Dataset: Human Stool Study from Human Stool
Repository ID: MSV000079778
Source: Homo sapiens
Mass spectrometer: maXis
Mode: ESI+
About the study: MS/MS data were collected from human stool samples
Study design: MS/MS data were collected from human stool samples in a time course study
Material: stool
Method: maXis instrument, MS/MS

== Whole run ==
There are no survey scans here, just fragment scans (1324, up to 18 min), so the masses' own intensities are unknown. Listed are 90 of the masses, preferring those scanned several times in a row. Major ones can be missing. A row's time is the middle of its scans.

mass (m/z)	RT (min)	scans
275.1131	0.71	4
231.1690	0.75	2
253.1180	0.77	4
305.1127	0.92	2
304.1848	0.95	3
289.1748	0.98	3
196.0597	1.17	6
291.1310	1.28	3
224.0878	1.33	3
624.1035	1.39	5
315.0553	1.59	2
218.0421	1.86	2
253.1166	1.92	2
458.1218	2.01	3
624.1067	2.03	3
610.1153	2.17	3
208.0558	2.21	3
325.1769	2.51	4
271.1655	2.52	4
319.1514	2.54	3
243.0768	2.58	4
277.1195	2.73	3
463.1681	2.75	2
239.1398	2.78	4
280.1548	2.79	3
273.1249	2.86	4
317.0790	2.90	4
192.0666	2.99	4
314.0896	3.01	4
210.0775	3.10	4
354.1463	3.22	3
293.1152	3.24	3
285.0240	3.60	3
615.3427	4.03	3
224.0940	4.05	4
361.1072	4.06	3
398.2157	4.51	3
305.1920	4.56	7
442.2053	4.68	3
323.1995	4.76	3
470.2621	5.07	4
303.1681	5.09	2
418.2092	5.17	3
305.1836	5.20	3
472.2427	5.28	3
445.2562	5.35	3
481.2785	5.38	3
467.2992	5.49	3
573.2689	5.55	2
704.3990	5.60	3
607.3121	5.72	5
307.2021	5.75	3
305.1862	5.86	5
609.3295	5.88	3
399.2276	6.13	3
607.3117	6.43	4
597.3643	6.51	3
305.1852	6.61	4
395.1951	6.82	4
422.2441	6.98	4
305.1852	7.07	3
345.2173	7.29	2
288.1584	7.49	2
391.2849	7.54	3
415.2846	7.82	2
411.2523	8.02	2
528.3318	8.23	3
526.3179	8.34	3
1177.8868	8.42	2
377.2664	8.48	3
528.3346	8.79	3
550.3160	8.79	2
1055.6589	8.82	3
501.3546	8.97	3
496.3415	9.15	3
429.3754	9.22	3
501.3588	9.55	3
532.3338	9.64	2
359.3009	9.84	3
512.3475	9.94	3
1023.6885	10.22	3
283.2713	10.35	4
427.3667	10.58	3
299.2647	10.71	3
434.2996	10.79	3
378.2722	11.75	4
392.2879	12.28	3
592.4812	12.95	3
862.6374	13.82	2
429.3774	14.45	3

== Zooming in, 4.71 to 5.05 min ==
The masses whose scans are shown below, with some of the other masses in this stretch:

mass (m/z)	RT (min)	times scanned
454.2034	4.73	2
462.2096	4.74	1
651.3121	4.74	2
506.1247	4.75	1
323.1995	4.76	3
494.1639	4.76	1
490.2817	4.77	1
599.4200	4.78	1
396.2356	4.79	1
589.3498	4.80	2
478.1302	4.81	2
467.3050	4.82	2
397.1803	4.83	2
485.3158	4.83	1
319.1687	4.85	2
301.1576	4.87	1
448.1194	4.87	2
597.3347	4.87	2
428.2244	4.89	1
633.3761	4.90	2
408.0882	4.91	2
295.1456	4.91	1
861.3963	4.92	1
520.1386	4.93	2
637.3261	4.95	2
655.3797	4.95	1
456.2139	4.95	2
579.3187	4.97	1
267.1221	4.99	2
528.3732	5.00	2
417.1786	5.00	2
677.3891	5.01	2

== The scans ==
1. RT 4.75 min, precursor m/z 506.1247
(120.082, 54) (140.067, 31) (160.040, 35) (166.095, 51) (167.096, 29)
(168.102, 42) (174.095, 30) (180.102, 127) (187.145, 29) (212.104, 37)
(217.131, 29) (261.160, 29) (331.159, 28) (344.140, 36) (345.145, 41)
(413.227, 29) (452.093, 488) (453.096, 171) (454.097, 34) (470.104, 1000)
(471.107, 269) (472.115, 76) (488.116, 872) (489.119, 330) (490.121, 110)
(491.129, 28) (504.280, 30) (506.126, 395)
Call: Mass differences fit 2 H2O to 470.104, 3 H2O to 452.093. Tentative formulas, best first: C25H25NNaO7S+, score 0.50. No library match.

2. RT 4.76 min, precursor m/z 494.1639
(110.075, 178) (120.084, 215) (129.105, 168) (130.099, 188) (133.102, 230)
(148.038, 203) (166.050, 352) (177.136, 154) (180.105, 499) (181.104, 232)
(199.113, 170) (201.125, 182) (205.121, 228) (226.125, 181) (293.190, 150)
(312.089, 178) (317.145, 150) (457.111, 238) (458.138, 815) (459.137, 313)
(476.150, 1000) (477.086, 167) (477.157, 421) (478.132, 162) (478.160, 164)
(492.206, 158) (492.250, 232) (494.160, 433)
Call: Mass differences fit H2O to 476.150. Tentative formulas, best first: C27H28NO6S+, score 0.54. Under C27H28NO6S+: assigned product ions: 478.132 C26H24NO6S+, 476.150 C27H26NO5S+, 458.138 C27H24NO4S+, 312.089 C14H18NO5S+, 293.190 C21H25O+, 226.125 C12H20NOS+, 205.121 C13H17O2+, 199.113 C11H19OS+, 181.104 C11H17S+, 180.105 C7H18NO2S+, 166.050 C8H8NO3+, 148.038 C8H6NO2+, 133.102 C10H13+, 120.084 C5H14NS+. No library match.

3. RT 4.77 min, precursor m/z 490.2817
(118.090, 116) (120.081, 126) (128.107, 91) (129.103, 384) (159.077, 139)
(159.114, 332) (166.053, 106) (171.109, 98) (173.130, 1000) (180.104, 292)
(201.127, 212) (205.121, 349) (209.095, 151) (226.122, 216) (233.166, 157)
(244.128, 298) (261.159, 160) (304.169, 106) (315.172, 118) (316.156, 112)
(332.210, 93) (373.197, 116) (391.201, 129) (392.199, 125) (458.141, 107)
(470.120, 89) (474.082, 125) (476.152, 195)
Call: Fragments with one fitting formula: 129.103 C6H13N2O+, 120.081 C8H10N+. Formula: undetermined. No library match.

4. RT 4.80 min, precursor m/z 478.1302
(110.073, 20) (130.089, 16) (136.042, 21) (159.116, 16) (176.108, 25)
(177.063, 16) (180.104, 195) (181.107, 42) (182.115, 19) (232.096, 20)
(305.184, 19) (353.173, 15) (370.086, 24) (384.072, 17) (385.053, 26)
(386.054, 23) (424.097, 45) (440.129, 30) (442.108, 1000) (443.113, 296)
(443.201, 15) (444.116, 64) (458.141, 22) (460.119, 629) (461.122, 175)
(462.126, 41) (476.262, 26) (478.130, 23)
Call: Precursor ion composition C19H18F2N7O6+; no structure assigned.
Peaks: 478.130 C19H18F2N7O6+ (precursor); 460.119 C19H16F2N7O5+ loss of H2O; 442.108 C19H14F2N7O4+ loss of 2 H2O; 424.097 C19H12F2N7O3+ loss of 3 H2O

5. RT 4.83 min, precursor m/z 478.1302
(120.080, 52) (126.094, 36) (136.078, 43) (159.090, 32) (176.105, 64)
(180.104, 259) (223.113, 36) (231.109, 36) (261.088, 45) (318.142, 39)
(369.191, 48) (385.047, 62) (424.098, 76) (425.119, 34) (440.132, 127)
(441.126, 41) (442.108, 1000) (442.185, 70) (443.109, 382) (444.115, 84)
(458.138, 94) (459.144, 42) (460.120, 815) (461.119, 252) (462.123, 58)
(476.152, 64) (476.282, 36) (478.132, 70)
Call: Mass differences fit H2O to 460.120, 2 H2O to 442.108. Formula: undetermined. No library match.

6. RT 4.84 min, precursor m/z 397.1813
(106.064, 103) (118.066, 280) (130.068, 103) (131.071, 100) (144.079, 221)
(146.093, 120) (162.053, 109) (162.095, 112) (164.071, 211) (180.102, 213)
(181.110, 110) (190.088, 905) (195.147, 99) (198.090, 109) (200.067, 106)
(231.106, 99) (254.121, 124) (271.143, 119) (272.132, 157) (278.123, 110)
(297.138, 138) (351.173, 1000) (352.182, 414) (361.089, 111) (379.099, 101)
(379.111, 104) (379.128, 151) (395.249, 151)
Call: Mass differences fit CH2O2 to 351.173. Tentative formulas, best first: C19H29N2O5S+, score 0.13. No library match.

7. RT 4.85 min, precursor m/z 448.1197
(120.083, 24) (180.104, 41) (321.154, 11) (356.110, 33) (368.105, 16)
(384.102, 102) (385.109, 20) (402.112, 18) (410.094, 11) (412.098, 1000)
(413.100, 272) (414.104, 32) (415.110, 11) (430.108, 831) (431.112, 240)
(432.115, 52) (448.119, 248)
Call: Mass differences fit H2O to 430.108, 2 H2O to 412.098, CH2O2 + H2O to 384.102. Tentative formulas, best first: C22H20F2NO7+, score 0.26. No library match.

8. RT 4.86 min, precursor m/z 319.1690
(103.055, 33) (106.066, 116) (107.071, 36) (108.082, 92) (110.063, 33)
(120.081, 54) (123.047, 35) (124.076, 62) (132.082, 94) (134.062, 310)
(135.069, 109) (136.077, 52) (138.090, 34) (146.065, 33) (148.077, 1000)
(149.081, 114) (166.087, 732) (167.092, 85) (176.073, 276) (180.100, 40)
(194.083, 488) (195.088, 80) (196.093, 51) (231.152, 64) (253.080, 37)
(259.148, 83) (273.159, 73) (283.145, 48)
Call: C17H23N2O4+; most likely C17H22N2O4 as [M+H]+. No structure assigned.

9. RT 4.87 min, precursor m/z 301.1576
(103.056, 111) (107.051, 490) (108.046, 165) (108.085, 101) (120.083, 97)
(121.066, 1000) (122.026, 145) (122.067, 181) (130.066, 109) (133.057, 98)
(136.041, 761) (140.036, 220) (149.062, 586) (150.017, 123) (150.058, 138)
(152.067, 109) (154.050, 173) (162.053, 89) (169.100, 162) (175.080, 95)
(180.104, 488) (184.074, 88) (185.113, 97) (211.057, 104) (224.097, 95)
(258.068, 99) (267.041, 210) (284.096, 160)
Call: Ion formula probably C17H21N2O3+. Another ion of the same compound would help confirm this. Much of the strong signal is not assigned to this ion.

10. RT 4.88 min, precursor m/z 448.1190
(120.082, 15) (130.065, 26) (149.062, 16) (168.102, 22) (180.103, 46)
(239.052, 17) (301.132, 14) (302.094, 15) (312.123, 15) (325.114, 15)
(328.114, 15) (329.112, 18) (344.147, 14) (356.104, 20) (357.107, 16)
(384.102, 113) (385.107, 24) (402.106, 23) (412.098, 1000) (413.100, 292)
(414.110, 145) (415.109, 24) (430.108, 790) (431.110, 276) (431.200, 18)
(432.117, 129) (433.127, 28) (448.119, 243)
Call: The ion is best explained as C21H15FN7O4+.
Peaks: 448.119 C21H15FN7O4+ (precursor); 430.108 C21H13FN7O3+ loss of H2O; 412.098 C21H11FN7O2+ loss of 2 H2O; 384.102 C20H11FN7O+ loss of CH2O2 + H2O

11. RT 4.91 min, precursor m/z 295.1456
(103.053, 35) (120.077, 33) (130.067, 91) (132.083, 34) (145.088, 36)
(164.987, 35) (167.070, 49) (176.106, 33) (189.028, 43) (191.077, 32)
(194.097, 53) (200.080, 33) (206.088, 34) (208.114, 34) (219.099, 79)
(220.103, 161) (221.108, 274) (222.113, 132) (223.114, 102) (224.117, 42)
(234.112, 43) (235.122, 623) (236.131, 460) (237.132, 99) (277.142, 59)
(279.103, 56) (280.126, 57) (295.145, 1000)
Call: C18H19N2O2+; most likely C18H18N2O2 as [M+H]+. No structure assigned.
Peaks: 295.145 C18H19N2O2+ (precursor); 235.122 C16H15N2+ loss of C2H4O2; 221.108 C15H13N2+ loss of C3H6O2; 194.097 C14H12N+ loss of C4H7NO2; 176.106 C11H14NO+ loss of C7H5NO; 103.053 C8H7+ loss of C10H12N2O2
Chance of each structure for C18H18N2O2 [M+H]+: 0.32 COC(=O)Cc1c(-c2ccc(C)cc2)nc2ccc(C)cn12; 0.68 not listed

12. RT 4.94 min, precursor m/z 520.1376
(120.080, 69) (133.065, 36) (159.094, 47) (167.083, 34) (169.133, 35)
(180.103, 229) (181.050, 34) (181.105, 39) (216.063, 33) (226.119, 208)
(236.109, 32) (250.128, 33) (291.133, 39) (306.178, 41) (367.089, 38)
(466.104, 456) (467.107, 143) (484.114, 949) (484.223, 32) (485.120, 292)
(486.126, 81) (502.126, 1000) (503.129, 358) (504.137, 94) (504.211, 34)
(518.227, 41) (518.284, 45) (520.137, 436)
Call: Mass differences fit H2O to 502.126, 2 H2O to 484.114, 3 H2O to 466.104. Tentative formulas, best first: C20H24F2N3O11+, score 0.08. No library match.

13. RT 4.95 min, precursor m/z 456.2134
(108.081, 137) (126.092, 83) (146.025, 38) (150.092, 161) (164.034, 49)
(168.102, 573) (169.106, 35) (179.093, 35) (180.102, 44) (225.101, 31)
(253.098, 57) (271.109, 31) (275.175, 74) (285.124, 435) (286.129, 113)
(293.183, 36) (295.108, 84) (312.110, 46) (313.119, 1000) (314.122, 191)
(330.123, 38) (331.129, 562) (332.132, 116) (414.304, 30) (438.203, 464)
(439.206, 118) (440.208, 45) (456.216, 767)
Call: C24H30N3O6+; most likely C24H29N3O6 as [M+H]+. No structure assigned.
Peaks: 456.216 C24H30N3O6+ (precursor); 438.203 C24H28N3O5+ loss of H2O; 295.108 C17H15N2O3+ loss of C7H15NO3; 275.175 C16H23N2O2+ loss of C8H7NO4; 253.098 C15H13N2O2+; 180.102 C10H14NO2+; 168.102 C9H14NO2+; 164.034 C8H6NO3+; 150.092 C9H12NO+; 126.092 C7H12NO+; 108.081 C7H10N+

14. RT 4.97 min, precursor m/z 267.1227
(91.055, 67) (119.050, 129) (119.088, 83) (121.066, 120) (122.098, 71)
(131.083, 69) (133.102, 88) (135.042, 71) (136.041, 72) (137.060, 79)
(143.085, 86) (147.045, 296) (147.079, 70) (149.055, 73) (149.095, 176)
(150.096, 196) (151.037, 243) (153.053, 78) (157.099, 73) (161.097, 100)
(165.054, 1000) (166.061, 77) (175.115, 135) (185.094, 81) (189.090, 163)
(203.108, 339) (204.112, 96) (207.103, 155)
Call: The ion is C14H19O5+.
Peaks: 207.103 C12H15O3+ loss of C2H4O2; 203.108 C13H15O2+ loss of CH2O2 + H2O; 189.090 C12H13O2+ loss of C2H6O3; 165.054 C9H9O3+ loss of C5H10O2; 153.053 C8H9O3+ loss of C6H10O2; 149.095 C10H13O+ loss of C4H6O4; 147.079 C10H11O+ loss of C4H8O4; 147.045 C9H7O2+ loss of C5H12O3; 143.085 C11H11+ loss of C3H8O5; 137.060 C8H9O2+ loss of C6H10O3; 133.102 C10H13+ loss of C4H6O5; 91.055 C7H7+ loss of C7H12O5

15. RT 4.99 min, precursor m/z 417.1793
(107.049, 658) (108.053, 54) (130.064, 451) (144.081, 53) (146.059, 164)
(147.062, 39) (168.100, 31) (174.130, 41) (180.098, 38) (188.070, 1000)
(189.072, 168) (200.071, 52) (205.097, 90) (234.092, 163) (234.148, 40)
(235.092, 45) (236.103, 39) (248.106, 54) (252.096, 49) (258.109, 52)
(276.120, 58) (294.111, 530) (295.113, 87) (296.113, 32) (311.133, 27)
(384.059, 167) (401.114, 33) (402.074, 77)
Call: C25H25N2O4+; most likely C25H24N2O4 as [M+H]+. No structure assigned.
Peaks: 294.111 C18H16NO3+ loss of C7H9NO; 276.120 C15H18NO4+ loss of C10H7N; 258.109 C15H16NO3+ loss of C10H9NO; 248.106 C17H14NO+ loss of C8H11NO3; 234.092 C16H12NO+ loss of C9H13NO3; 205.097 C11H13N2O2+; 200.071 C12H10NO2+; 188.070 C11H10NO2+; 146.059 C9H8NO+; 144.081 C10H10N+; 130.064 C9H8N+; 107.049 C7H7O+

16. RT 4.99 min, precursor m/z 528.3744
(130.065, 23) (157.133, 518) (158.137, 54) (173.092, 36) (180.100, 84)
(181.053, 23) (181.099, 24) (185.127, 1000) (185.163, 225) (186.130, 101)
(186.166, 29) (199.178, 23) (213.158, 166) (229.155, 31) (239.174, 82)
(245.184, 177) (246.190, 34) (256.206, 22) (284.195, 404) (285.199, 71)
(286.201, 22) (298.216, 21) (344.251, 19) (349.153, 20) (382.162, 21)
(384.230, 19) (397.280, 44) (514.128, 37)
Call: C26H50N5O6+; most likely C26H49N5O6 as [M+H]+. No structure assigned.
Peaks: 397.280 C20H37N4O4+ loss of C6H13NO2; 284.195 C14H26N3O3+; 239.174 C13H23N2O2+; 213.158 C11H21N2O2+; 185.127 C9H17N2O2+; 157.133 C8H17N2O+

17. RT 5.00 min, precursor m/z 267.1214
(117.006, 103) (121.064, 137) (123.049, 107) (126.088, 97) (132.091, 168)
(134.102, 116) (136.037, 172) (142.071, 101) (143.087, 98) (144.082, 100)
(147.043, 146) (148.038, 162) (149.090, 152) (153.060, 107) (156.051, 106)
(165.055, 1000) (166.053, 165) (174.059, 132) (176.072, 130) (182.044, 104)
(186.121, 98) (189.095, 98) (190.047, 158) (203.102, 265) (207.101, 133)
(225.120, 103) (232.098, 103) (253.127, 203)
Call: The ion is C14H19O5+. A better scan would help confirm this. Much of the strong signal is not assigned to this ion.

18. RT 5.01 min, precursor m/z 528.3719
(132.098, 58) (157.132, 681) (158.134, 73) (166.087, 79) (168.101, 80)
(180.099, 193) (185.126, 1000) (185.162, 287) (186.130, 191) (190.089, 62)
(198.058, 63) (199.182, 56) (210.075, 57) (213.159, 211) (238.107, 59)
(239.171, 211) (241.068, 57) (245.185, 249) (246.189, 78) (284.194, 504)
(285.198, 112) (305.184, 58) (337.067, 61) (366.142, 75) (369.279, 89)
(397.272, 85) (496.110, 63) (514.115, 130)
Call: C26H50N5O6+; most likely C26H49N5O6 as [M+H]+. No structure assigned.
Peaks: 305.184 C12H25N4O5+; 245.185 C12H25N2O3+; 239.171 C8H23N4O4+; 213.159 C11H21N2O2+; 210.075 C10H12NO4+; 199.182 C11H23N2O+; 168.101 C9H14NO2+; 166.087 C9H12NO2+; 157.132 C8H17N2O+

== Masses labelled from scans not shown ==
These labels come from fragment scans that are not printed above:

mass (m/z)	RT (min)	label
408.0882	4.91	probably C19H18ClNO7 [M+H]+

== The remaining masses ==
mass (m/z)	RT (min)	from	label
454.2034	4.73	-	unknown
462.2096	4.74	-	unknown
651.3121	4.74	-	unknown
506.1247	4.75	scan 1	unknown
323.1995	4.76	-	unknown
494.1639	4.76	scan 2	unknown
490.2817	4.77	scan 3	unknown
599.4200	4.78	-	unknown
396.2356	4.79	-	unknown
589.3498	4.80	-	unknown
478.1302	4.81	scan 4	C19H18F2N7O6+
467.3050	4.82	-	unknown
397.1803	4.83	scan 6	unknown
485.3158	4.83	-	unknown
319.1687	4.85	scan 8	probably C17H22N2O4 [M+H]+
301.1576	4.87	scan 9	tentatively C17H21N2O3+ (the spectrum may be mixed)
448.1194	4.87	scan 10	C21H15FN7O4+
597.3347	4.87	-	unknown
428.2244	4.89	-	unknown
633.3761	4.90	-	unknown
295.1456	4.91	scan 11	probably C18H18N2O2 [M+H]+
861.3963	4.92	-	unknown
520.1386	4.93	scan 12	unknown
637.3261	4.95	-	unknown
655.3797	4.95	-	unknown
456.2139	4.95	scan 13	probably C24H29N3O6 [M+H]+
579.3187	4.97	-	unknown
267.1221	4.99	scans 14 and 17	C14H19O5+
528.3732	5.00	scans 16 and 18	probably C26H49N5O6 [M+H]+
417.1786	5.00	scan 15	probably C25H24N2O4 [M+H]+
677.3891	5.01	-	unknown